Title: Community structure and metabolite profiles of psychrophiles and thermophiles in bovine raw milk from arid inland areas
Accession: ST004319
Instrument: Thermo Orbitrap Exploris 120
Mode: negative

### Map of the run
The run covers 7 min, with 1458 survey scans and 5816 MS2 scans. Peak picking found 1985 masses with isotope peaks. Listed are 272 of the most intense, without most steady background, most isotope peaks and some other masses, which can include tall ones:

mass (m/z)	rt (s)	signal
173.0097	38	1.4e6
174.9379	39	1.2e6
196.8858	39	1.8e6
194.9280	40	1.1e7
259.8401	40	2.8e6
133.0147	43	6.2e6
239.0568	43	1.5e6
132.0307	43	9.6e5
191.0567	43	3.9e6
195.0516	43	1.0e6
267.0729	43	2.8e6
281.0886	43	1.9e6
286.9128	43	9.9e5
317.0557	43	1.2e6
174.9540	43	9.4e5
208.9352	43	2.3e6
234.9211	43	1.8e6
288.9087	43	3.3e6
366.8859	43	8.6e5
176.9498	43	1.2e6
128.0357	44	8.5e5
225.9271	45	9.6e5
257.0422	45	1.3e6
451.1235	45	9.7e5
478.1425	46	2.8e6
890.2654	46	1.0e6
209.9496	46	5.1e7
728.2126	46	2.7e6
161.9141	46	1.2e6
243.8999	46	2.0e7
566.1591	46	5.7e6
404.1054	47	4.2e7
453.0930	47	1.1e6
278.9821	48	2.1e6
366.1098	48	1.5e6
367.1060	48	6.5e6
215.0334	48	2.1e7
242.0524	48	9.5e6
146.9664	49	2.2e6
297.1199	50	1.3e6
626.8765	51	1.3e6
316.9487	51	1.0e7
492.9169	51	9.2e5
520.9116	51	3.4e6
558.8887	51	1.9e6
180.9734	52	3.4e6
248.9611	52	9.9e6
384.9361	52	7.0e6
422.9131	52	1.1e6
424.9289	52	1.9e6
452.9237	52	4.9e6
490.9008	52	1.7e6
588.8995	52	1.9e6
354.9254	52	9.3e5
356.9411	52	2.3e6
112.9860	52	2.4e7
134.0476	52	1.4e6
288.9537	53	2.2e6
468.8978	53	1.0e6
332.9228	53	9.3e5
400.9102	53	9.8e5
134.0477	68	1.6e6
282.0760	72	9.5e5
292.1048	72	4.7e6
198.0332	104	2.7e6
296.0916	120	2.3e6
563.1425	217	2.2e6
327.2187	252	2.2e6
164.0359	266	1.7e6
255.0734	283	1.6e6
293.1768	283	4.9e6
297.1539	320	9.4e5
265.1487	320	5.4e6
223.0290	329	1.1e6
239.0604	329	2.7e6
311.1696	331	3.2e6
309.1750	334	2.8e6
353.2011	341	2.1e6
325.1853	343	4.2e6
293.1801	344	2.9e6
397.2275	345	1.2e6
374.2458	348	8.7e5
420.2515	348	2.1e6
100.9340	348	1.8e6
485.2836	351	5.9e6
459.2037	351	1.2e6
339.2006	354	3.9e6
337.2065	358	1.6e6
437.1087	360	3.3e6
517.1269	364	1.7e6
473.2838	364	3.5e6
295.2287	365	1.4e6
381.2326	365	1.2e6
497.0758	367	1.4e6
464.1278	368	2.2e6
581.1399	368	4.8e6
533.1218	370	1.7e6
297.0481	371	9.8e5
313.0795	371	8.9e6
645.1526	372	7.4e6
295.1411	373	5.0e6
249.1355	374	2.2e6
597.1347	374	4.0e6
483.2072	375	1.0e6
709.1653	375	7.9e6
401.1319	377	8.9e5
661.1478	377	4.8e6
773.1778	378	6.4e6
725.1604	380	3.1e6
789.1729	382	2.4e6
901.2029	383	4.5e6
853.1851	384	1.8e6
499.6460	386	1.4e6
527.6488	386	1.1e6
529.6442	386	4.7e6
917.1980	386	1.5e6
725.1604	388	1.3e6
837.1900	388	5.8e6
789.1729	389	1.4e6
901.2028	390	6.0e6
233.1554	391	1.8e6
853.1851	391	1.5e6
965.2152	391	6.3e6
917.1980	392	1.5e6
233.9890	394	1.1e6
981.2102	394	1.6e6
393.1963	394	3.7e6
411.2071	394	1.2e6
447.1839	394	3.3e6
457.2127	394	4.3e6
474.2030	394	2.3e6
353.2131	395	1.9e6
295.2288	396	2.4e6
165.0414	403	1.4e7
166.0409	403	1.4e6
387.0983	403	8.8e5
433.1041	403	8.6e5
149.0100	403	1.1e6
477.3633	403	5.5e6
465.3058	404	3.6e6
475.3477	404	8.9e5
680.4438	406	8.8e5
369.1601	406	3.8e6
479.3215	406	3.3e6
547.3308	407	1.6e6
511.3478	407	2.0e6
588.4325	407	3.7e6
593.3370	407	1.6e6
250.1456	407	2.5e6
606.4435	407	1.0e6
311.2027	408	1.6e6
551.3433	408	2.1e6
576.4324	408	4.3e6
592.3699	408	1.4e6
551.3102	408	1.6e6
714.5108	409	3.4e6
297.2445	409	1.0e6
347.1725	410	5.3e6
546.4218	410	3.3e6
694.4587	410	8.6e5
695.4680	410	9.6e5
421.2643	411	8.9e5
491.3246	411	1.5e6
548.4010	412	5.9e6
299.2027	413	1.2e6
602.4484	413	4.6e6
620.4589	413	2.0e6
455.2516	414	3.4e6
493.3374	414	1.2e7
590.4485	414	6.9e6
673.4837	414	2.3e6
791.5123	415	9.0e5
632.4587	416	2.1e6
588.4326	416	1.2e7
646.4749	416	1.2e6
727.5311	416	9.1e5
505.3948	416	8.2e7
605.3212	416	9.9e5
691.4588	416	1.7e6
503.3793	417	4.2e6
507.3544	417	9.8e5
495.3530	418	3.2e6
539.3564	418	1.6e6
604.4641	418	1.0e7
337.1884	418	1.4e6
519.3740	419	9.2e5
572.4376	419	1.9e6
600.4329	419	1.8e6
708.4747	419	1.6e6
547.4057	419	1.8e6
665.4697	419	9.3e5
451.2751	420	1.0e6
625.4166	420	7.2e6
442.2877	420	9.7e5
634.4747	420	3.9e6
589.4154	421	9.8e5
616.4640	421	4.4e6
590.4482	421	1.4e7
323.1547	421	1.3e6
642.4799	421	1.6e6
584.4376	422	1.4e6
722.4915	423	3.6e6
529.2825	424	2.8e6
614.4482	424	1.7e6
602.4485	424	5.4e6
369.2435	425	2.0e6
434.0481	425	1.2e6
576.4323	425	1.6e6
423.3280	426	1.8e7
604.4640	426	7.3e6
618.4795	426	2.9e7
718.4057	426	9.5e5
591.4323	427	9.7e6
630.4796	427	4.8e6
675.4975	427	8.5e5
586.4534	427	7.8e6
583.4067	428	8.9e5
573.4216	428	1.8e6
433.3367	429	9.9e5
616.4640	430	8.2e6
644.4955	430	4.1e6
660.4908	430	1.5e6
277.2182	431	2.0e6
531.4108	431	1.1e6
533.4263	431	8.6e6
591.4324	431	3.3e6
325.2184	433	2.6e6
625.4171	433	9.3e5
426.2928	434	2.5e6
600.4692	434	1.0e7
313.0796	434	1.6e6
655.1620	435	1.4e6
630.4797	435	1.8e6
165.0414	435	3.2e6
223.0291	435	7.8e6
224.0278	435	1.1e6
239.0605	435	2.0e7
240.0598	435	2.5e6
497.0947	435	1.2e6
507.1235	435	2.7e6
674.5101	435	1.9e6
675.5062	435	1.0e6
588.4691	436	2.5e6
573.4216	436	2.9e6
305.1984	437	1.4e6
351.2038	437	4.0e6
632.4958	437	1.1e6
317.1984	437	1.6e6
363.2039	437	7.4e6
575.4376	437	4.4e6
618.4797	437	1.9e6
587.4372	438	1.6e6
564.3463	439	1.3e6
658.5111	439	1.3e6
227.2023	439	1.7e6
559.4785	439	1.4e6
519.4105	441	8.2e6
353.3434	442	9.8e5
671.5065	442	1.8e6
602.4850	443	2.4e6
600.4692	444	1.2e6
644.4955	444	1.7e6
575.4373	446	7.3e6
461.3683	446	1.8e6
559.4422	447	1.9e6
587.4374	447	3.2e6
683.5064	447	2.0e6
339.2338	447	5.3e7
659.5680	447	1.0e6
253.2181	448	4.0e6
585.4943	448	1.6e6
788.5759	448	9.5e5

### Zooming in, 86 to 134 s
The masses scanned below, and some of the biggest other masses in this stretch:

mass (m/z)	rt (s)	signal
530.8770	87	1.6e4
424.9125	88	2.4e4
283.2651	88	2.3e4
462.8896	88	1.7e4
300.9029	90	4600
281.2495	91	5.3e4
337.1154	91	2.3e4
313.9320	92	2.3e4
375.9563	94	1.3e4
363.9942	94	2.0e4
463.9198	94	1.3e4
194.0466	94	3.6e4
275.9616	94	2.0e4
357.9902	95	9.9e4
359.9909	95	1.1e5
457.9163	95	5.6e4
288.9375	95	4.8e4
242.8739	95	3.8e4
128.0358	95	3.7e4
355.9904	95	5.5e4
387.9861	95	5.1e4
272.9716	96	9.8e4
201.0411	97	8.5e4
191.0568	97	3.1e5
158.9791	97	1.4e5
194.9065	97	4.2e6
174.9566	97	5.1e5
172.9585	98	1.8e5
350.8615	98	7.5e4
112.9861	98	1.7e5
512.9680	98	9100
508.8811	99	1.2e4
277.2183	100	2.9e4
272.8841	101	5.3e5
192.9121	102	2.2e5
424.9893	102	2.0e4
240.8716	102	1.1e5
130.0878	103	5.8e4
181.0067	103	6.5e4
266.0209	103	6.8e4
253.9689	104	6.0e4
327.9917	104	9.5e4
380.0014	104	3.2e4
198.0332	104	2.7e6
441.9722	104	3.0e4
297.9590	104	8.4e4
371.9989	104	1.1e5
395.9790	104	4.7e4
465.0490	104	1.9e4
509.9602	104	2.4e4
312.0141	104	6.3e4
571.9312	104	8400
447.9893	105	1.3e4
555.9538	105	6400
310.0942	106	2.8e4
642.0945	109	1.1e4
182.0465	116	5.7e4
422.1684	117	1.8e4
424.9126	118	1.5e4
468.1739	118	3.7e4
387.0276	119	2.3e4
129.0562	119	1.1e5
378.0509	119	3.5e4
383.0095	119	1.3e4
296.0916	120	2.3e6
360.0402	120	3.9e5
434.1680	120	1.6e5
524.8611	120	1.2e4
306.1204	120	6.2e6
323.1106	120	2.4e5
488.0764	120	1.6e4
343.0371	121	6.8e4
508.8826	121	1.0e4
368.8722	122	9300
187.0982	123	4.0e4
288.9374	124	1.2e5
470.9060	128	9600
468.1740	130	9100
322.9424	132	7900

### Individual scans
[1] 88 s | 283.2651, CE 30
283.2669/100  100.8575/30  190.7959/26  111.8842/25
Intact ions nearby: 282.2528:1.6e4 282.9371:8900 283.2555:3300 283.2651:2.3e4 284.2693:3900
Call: Composition C18H35O2-; not identified further.

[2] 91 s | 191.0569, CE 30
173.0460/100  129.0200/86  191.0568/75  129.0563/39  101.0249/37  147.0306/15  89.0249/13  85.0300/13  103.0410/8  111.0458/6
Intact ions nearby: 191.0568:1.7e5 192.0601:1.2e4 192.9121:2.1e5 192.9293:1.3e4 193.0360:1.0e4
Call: Composition C7H11O6-; not identified further.

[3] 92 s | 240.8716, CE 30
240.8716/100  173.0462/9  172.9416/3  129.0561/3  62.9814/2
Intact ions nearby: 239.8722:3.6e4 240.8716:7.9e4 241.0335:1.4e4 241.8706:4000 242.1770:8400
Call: Likely inorganic or metal-containing ion. A better scan would help confirm this.

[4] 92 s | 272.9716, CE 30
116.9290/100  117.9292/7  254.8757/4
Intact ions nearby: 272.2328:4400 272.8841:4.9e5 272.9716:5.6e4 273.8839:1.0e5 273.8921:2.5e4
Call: Likely inorganic or metal-containing ion. The spectrum may be mixed.

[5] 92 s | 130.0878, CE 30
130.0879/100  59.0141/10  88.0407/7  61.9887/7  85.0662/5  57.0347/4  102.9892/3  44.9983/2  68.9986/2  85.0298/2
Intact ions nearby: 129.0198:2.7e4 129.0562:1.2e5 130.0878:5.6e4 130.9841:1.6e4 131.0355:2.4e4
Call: Composition C6H12NO2-; not identified further.

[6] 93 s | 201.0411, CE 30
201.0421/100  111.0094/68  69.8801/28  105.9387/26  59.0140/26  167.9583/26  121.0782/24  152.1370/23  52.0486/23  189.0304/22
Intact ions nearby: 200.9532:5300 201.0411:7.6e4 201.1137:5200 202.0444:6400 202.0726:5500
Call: Tentative composition C8H9O6-.

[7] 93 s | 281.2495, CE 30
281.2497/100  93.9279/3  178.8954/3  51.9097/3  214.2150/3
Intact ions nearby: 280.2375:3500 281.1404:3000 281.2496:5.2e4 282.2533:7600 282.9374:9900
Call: Composition C18H33O2-; not identified further.

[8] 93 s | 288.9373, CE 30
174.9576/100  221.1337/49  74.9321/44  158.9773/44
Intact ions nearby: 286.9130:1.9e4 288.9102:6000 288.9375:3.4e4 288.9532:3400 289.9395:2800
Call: Likely inorganic or metal-containing ion.

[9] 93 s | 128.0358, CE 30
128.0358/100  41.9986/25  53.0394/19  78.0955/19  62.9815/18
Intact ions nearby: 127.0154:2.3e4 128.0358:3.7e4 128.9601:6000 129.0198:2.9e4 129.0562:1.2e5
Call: Likely formula C5H7NO3 ([M-H]-, ion C5H6NO3-).
Structure candidates for C5H7NO3 [M-H]-, most likely first: Pyroglutamic acid, O=C1CCC(C(=O)O)N1 (0.36); dimethadione, CC1(C)OC(=O)N=C1O (0.11); 4-nitrosopent-4-enoic acid, C=C(CCC(=O)O)N=O (0.05); 2-cyano-3-methoxypropanoic acid, COCC(C#N)C(=O)O (0.05); other (0.43)

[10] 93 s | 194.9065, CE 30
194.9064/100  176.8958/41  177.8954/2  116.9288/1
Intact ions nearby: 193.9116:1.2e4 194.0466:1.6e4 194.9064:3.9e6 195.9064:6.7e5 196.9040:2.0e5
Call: Likely inorganic or metal-containing ion.

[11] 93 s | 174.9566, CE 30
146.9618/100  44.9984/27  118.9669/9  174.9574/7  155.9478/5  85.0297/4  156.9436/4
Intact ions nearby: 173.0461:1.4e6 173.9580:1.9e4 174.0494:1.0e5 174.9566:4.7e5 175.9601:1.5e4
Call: Likely inorganic or metal-containing ion. A better scan would help confirm this.

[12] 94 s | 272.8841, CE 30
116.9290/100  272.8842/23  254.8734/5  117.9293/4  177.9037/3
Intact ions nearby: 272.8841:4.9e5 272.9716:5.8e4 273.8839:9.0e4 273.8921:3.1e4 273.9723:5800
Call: Likely inorganic or metal-containing ion.

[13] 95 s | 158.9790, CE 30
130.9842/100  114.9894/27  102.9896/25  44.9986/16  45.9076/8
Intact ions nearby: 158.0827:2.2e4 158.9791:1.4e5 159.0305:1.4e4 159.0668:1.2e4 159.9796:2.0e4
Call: Likely magnesium adduct ion: MgC3H3O6-.

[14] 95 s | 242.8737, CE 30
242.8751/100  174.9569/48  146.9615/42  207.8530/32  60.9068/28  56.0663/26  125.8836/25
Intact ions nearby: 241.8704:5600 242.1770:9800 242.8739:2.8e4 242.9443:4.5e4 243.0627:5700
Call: Likely inorganic or metal-containing ion. The spectrum may be mixed.

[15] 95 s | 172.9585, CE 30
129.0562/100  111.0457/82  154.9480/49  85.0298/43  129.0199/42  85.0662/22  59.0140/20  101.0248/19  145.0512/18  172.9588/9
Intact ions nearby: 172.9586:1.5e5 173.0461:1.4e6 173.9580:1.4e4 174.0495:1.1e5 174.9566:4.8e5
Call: Losses from the precursor: H2O to 154.9480. The spectrum may be mixed.

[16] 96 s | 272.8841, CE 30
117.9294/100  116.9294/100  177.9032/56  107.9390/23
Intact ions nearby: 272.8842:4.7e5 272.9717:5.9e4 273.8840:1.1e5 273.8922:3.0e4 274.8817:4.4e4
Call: Likely inorganic or metal-containing ion.

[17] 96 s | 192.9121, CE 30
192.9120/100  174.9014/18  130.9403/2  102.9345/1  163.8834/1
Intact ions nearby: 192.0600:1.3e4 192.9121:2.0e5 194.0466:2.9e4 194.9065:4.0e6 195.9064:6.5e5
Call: Likely inorganic or metal-containing ion.

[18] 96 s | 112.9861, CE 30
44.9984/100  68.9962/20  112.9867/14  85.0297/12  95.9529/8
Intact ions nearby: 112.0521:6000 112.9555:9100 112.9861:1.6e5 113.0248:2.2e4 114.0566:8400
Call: Losses from the precursor: CO2 to 68.9962. Composition C2F3O2-; not identified further. Much of the strong signal is not assigned to this ion.

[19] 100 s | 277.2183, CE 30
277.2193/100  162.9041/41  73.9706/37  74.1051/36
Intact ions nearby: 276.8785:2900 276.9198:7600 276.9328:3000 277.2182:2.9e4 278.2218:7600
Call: Tentative composition C18H29O2-.

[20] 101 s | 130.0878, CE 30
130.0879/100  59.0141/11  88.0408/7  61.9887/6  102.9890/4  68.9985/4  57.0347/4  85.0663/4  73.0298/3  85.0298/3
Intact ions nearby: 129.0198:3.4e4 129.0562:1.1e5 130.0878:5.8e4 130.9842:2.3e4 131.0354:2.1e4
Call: Composition C6H12NO2-; not identified further.

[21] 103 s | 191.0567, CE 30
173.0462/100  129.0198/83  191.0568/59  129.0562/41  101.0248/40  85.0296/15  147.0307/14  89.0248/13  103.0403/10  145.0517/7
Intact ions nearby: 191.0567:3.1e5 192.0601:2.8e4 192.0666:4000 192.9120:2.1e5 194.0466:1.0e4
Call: Composition C7H11O6-; not identified further.

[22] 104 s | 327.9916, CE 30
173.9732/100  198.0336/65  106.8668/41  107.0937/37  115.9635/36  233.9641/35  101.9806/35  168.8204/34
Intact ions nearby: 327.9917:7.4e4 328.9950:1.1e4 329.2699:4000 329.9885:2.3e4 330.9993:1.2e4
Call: Likely inorganic or metal-containing ion.

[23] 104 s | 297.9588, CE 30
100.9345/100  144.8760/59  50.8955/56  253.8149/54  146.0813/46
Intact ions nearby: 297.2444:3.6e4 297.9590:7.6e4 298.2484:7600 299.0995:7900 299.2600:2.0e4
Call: Likely inorganic or metal-containing ion.

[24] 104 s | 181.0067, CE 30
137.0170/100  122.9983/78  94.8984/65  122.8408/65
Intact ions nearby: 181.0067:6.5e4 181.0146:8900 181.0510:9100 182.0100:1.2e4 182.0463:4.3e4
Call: Losses from the precursor: CO2 to 137.0170. Composition C9H6ClO2-; not identified further. Possibly formed in the source. Much of the strong signal is not assigned to this ion.

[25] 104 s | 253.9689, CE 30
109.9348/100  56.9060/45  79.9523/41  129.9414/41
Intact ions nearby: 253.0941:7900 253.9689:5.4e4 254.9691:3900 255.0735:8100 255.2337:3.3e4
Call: Likely inorganic or metal-containing ion.

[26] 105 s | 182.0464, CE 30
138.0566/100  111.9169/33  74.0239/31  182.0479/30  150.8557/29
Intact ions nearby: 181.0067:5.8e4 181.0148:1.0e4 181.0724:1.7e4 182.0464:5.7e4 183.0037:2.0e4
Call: Likely formula C8H9NO4 ([M-H]-, ion C8H8NO4-).

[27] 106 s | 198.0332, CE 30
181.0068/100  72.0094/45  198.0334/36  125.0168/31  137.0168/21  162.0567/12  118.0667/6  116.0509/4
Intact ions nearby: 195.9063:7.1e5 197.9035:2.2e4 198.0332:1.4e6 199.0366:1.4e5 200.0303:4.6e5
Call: Composition C9H9ClNO2-; not identified further. Likely class: Carboxylic acids and derivatives.

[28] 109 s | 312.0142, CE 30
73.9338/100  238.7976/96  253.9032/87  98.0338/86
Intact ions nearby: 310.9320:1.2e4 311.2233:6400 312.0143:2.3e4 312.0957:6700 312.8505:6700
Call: Likely inorganic or metal-containing ion.

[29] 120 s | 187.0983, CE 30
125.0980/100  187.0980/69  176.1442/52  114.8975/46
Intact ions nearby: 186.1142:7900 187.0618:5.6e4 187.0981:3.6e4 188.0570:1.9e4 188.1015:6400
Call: Likely formula C9H16O4 ([M-H]-, ion C9H15O4-).
Structure candidates for C9H16O4 [M-H]-, most likely first: Azelaic acid, O=C(O)CCCCCCCC(=O)O (0.41); other (0.59)

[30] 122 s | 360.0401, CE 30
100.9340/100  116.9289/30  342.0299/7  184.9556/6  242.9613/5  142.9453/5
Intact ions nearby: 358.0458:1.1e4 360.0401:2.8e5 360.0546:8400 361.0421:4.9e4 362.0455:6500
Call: Likely inorganic or metal-containing ion.

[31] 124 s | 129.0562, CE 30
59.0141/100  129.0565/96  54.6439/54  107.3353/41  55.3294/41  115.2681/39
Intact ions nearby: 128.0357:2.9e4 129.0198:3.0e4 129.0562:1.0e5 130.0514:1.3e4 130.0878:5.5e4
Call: Composition C6H9O3-; not identified further. A better scan would help confirm this.

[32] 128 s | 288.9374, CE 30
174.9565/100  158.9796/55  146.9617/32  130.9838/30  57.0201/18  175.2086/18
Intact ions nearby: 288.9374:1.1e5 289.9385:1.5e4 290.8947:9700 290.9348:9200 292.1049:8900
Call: Likely inorganic or metal-containing ion.

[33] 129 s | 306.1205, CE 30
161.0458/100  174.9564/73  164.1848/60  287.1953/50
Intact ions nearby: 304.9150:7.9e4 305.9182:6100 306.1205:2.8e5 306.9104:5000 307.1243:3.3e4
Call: Tentative composition C12H20NO8-. Much of the strong signal is not assigned to this ion.

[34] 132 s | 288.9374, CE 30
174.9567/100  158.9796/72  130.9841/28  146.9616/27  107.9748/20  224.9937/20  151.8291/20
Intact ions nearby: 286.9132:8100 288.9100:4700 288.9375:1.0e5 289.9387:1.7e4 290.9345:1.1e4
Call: Likely inorganic or metal-containing ion.

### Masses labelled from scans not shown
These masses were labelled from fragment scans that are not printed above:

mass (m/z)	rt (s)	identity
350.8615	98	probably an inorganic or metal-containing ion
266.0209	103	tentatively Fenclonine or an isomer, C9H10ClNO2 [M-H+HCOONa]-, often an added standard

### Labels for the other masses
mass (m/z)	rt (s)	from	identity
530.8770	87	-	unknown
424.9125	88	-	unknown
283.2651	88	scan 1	probably C18H35O2-
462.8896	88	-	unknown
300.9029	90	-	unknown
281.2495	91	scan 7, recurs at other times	probably C18H33O2- (perhaps background, or a peak's tail)
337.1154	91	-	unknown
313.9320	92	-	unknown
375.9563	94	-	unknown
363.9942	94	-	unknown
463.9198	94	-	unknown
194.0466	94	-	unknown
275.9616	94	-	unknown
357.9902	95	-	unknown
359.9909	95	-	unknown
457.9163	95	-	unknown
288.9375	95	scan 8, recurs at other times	probably an inorganic or metal-containing ion (perhaps background, or a peak's tail)
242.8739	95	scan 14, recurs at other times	probably an inorganic or metal-containing ion (perhaps background, or a peak's tail)
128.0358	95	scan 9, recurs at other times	probably C5H7NO3 [M-H]- (perhaps background, or a peak's tail)
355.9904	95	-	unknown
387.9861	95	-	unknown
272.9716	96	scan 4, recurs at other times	probably an inorganic or metal-containing ion (perhaps background, or a peak's tail)
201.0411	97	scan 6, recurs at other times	tentatively C8H9O6- (perhaps background, or a peak's tail)
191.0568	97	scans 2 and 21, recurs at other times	C7H11O6- (perhaps background, or a peak's tail)
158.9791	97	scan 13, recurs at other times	probably a magnesium adduct ion (perhaps background, or a peak's tail)
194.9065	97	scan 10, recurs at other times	probably an inorganic or metal-containing ion (perhaps background, or a peak's tail)
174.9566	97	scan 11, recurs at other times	probably an inorganic or metal-containing ion (perhaps background, or a peak's tail)
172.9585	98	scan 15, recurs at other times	unknown (perhaps background, or a peak's tail)
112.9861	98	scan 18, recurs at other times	probably C2F3O2- (the spectrum may be mixed) (perhaps background, or a peak's tail)
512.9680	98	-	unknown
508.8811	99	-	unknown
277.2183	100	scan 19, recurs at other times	tentatively C18H29O2- (perhaps background, or a peak's tail)
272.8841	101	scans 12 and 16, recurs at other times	probably an inorganic or metal-containing ion (perhaps background, or a peak's tail)
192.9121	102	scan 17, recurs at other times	probably an inorganic or metal-containing ion (perhaps background, or a peak's tail)
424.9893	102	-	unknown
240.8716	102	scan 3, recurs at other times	probably an inorganic or metal-containing ion (perhaps background, or a peak's tail)
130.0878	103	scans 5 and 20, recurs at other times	C6H12NO2- (perhaps background, or a peak's tail)
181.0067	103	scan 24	probably C9H6ClO2- (the spectrum may be mixed)
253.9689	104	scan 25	probably an inorganic or metal-containing ion
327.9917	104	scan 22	probably an inorganic or metal-containing ion
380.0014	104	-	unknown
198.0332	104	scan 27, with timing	probably [M-H]- of the molecule that gives 266.0209 (tentatively Fenclonine or an isomer), often an added standard
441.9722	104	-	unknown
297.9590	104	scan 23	probably an inorganic or metal-containing ion
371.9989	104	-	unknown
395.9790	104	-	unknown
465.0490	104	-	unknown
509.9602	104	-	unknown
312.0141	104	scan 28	probably an inorganic or metal-containing ion
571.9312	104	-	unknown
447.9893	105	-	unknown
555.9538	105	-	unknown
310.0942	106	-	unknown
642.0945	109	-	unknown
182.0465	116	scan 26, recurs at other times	probably C8H9NO4 [M-H]- (perhaps background, or a peak's tail)
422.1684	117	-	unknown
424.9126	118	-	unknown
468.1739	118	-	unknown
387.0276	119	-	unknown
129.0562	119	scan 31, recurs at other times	probably C6H9O3- (perhaps background, or a peak's tail)
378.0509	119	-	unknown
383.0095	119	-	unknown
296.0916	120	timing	probably [M+Cl]- of the molecule that gives 306.1204 (tentatively C11H19NO6)
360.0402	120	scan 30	probably an inorganic or metal-containing ion
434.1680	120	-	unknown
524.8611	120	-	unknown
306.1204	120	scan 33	tentatively C12H20NO8- (the spectrum may be mixed), which with 296.0916 and 323.1106 fits [M+HCOO]- of C11H19NO6
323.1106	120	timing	probably [M+NO3]- of the molecule that gives 306.1204 (tentatively C11H19NO6)
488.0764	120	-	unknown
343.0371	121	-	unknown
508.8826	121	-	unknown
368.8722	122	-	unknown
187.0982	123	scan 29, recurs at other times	probably C9H16O4 [M-H]- (perhaps background, or a peak's tail)
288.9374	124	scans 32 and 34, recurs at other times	probably an inorganic or metal-containing ion (perhaps background, or a peak's tail)
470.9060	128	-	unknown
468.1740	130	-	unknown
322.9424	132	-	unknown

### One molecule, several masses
- At 103 s, 2 masses probably come from one molecule, tentatively Fenclonine or an isomer (C9H10ClNO2), often an added standard: 266.0209 [M-H+HCOONa]- and 198.0332 [M-H]-.
- At 120 s, 3 masses probably come from one molecule, C11H19NO6: 306.1204 [M+HCOO]-, 296.0916 [M+Cl]- and 323.1106 [M+NO3]-.